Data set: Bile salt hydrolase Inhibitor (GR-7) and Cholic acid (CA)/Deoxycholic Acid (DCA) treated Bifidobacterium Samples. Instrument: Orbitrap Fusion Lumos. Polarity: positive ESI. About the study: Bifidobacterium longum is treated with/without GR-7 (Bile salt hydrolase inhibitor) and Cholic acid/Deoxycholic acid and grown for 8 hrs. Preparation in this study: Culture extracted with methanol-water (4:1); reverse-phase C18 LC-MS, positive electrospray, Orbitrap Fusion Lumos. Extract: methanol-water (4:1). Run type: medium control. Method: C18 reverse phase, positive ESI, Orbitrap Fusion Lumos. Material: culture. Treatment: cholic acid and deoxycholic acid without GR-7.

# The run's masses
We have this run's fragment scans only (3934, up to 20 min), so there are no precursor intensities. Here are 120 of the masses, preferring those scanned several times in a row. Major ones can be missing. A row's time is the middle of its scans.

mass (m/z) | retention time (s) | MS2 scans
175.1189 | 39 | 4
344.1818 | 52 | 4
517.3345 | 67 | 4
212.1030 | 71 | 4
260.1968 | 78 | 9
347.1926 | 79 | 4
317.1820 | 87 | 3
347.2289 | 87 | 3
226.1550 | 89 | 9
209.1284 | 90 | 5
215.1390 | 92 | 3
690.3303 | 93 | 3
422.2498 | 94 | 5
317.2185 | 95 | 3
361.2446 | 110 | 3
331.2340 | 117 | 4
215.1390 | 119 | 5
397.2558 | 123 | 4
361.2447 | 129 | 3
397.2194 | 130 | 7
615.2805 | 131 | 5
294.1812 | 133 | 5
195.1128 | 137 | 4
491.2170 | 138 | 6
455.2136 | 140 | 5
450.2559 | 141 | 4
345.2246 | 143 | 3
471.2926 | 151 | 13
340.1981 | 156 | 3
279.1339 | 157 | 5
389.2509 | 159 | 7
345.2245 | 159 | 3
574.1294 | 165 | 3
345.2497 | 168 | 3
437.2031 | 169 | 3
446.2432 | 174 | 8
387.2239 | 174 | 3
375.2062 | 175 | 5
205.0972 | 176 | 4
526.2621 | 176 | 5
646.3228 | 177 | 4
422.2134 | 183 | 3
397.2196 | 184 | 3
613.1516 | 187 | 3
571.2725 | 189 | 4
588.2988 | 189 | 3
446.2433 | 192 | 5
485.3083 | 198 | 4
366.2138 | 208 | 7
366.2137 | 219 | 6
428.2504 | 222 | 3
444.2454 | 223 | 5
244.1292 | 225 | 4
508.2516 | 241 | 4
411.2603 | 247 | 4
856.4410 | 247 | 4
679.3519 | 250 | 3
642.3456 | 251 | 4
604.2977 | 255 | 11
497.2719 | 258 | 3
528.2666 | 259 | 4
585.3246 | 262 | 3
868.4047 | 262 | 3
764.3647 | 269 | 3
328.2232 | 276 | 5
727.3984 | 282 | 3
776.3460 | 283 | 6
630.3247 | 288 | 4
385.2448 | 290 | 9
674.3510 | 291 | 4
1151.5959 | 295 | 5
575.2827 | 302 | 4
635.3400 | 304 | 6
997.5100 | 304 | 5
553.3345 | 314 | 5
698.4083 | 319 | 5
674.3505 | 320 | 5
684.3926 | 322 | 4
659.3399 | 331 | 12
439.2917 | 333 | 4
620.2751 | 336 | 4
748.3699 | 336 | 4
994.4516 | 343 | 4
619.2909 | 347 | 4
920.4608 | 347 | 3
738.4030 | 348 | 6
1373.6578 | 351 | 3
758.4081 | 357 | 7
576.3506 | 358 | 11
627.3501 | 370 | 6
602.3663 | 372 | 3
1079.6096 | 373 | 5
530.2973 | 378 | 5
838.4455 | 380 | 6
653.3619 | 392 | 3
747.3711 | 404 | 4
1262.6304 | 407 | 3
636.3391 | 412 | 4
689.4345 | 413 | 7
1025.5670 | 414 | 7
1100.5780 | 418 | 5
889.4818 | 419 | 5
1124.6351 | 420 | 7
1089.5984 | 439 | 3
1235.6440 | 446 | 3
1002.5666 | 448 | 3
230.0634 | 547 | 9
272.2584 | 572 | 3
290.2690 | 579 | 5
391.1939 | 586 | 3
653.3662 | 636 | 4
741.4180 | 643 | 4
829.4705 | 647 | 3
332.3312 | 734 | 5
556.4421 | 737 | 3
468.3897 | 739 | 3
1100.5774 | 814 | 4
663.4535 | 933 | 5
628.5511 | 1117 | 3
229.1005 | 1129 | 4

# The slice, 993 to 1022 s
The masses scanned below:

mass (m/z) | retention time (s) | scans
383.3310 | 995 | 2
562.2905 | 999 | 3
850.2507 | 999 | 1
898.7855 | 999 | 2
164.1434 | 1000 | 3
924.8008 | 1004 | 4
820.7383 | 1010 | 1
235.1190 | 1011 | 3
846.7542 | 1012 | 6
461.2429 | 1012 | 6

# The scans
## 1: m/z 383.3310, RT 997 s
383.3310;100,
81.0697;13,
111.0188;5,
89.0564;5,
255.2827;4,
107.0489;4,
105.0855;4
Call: Ion formula probably C27H43O+. This scan alone may not settle the call.

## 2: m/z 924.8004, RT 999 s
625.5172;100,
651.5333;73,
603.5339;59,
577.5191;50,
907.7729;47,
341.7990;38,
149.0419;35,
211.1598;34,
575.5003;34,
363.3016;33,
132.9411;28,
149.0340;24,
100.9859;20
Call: Lipid: TG 56:6 (C59H102O6, [M+NH4]+).
Assigned peaks:
907.7729 C59H103O6+ loss of NH3
651.5333 C43H71O4+
625.5172 C41H69O4+
603.5339 C39H71O4+
577.5191 C37H69O4+
100.9859 C3HO4+

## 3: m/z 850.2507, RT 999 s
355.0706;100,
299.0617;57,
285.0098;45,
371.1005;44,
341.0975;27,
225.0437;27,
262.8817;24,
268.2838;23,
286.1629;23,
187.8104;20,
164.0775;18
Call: Reads as siloxane background ion. This scan alone may not settle the call.

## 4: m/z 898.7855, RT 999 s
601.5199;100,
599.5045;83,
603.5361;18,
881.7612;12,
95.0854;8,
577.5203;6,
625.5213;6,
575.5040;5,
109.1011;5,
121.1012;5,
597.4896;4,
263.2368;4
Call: [M+NH4]+ of TG 54:5, C57H100O6 (rule-based lipid annotation).
Assigned peaks:
881.7612 C57H101O6+ loss of NH3
603.5361 C39H71O4+
601.5199 C39H69O4+
599.5045 C39H67O4+
577.5203 C37H69O4+
575.5040 C37H67O4+
263.2368 C18H31O+
121.1012 C9H13+
109.1011 C8H13+
95.0854 C7H11+

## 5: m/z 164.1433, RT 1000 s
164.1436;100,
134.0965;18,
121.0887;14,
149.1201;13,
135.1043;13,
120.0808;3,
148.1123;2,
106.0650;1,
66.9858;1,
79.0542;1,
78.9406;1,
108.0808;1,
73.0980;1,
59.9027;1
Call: C11H18N+; most likely C11H17N as [M+H]+. No structure assigned. Likely class: Pyridines and derivatives.
Assigned peaks:
164.1436 precursor
149.1201 C10H15N+•
148.1123 C10H14N+ loss of CH4
135.1043 C9H13N+•
134.0965 C9H12N+ loss of C2H6
121.0887 C8H11N+•
120.0808 C8H10N+ loss of C3H8
108.0808 C7H10N+ loss of C4H8
106.0650 C7H8N+ loss of C4H10
79.0542 C6H7+ loss of C5H11N

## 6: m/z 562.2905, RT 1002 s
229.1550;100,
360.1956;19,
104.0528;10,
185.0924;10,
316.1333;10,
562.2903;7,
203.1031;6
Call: C24H44N5O8S+; most likely C24H43N5O8S as [M+H]+. No structure assigned.
Assigned peaks:
562.2903 precursor
360.1956 C16H30N3O4S+
229.1550 C11H21N2O3+
203.1031 C8H15N2O4+
185.0924 C8H13N2O3+
104.0528 C4H10NS+

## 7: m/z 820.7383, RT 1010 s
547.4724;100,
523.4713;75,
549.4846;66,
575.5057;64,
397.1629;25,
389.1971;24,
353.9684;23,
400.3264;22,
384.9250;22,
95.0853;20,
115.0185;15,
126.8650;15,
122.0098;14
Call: triacylglycerol; TG 48:2; C51H94O6; [M+NH4]+.
Assigned peaks:
547.4724 C35H63O4+
523.4713 C33H63O4+
95.0853 C7H11+

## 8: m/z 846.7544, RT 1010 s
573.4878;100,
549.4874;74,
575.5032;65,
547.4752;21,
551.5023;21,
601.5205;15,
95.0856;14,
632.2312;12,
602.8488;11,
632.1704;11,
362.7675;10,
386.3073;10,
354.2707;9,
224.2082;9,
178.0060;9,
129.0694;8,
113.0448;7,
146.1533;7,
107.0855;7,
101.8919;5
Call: Lipid: TG 50:3 (C53H96O6, [M+NH4]+).
Assigned peaks:
575.5032 C37H67O4+
573.4878 C37H65O4+
551.5023 C35H67O4+
549.4874 C35H65O4+
146.1533 C8H20NO+
129.0694 C10H9+
107.0855 C8H11+
95.0856 C7H11+

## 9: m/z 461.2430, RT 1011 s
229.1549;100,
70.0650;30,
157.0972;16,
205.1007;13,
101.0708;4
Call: C20H37N4O6S+; most likely C20H36N4O6S as [M+H]+. No structure assigned. Likely class: Carboxylic acids and derivatives.
Assigned peaks:
229.1549 C11H21N2O3+
157.0972 C7H13N2O2+
101.0708 C4H9N2O+
70.0650 C4H8N+
Ranked candidates for C20H36N4O6S [M+H]+:
0.06 CSCCC(NC(=O)C(N)C(C)O)C(=O)N1CCCC1C(=O)NC(CC(C)C)C(=O)O (in silico)
0.05 CCC(C)C(NC(=O)C1CCCN1C(=O)C(CCSC)NC(=O)C(N)C(C)O)C(=O)O (in silico)
0.89 not listed

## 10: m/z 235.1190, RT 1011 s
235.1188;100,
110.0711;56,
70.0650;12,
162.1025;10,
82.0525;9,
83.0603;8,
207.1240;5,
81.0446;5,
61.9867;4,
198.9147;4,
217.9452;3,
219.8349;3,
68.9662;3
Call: Tentative: Cyclo(his-pro) (C11H14N4O2, [M+H]+), O=C1NC(Cc2cnc[nH]2)C(=O)N2CCCC12, or a close isomer.
Assigned peaks:
235.1188 precursor
207.1240 C10H15N4O+ loss of CO
162.1025 C9H12N3+ loss of C2H3NO2
110.0711 C5H8N3+ loss of C6H7NO2
83.0603 C4H7N2+ loss of C7H8N2O2
81.0446 C4H5N2+ loss of C7H10N2O2
70.0650 C4H8N+ loss of C7H7N3O2

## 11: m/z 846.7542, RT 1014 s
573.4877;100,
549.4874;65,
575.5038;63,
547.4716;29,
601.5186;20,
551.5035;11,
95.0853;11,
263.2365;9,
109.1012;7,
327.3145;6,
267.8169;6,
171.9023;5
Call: Level 3: TG 50:3 | C53H96O6 | [M+NH4]+.
Assigned peaks:
601.5186 C39H69O4+
575.5038 C37H67O4+
573.4877 C37H65O4+
551.5035 C35H67O4+
549.4874 C35H65O4+
547.4716 C35H63O4+
263.2365 C18H31O+
109.1012 C8H13+
95.0853 C7H11+

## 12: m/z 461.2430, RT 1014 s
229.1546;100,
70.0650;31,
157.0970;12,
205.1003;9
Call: C20H37N4O6S+; most likely C20H36N4O6S as [M+H]+. No structure assigned. Likely class: Carboxylic acids and derivatives.
Assigned peaks:
229.1546 C11H21N2O3+
157.0970 C7H13N2O2+
70.0650 C4H8N+
Ranked candidates for C20H36N4O6S [M+H]+:
0.06 CSCCC(NC(=O)C(N)C(C)O)C(=O)N1CCCC1C(=O)NC(CC(C)C)C(=O)O (in silico)
0.05 CCC(C)C(NC(=O)C1CCCN1C(=O)C(CCSC)NC(=O)C(N)C(C)O)C(=O)O (in silico)
0.89 not listed

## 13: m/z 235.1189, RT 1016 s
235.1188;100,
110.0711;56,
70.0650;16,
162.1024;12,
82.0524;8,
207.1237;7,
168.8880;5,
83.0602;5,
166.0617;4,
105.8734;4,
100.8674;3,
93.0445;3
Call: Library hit: Cyclo(his-pro); C11H14N4O2; [M+H]+; O=C1NC(Cc2cnc[nH]2)C(=O)N2CCCC12. Class: Organic acids and derivatives > Carboxylic acids and derivatives.
Assigned peaks:
235.1188 precursor
207.1237 C10H15N4O+ loss of CO
166.0617 C7H8N3O2+ loss of C4H7N
162.1024 C9H12N3+ loss of C2H3NO2
110.0711 C5H8N3+ loss of C6H7NO2
93.0445 C5H5N2+ loss of C6H10N2O2
83.0602 C4H7N2+ loss of C7H8N2O2
70.0650 C4H8N+ loss of C7H7N3O2

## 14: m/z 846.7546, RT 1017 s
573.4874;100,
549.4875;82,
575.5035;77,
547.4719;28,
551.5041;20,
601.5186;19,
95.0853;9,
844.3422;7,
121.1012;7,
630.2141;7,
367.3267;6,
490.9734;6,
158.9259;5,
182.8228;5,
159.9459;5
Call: Lipid: TG 50:3 (C53H96O6, [M+NH4]+).
Assigned peaks:
601.5186 C39H69O4+
575.5035 C37H67O4+
573.4874 C37H65O4+
551.5041 C35H67O4+
549.4875 C35H65O4+
547.4719 C35H63O4+
121.1012 C9H13+
95.0853 C7H11+

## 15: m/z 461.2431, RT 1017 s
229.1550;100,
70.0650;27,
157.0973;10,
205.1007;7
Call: Ion formula C20H37N4O6S+; adduct and structure open. Likely class: Carboxylic acids and derivatives.
Assigned peaks:
229.1550 C11H21N2O3+
157.0973 C7H13N2O2+
70.0650 C4H8N+

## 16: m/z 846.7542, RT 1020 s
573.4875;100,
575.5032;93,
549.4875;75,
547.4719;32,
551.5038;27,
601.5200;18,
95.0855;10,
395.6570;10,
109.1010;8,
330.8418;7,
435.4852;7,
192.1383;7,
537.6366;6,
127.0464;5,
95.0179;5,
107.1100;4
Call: triacylglycerol; TG 50:3; C53H96O6; [M+NH4]+.
Assigned peaks:
601.5200 C39H69O4+
575.5032 C37H67O4+
573.4875 C37H65O4+
551.5038 C35H67O4+
549.4875 C35H65O4+
547.4719 C35H63O4+
192.1383 C12H18NO+
109.1010 C8H13+
95.0855 C7H11+

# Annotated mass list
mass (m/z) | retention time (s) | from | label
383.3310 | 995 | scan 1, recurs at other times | tentatively C27H43O+ (perhaps background, or a peak's tail)
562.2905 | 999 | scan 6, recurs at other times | probably C24H43N5O8S [M+H]+ (perhaps background, or a peak's tail)
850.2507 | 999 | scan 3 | probably a siloxane background ion
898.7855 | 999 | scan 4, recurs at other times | TG 54:5, C57H100O6 [M+NH4]+ (perhaps background, or a peak's tail)
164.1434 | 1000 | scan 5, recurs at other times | probably C11H17N [M+H]+ (perhaps background, or a peak's tail)
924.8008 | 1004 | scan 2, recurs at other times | TG 56:6, C59H102O6 [M+NH4]+ (perhaps background, or a peak's tail)
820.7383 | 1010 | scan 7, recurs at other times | TG 48:2, C51H94O6 [M+NH4]+ (perhaps background, or a peak's tail)
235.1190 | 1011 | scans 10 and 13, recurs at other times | putatively Cyclo(his-pro), C11H14N4O2 [M+H]+ (perhaps background, or a peak's tail)
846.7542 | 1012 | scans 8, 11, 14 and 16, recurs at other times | TG 50:3, C53H96O6 [M+NH4]+ (perhaps background, or a peak's tail)
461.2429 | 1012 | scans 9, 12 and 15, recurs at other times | probably C20H36N4O6S [M+H]+ (perhaps background, or a peak's tail)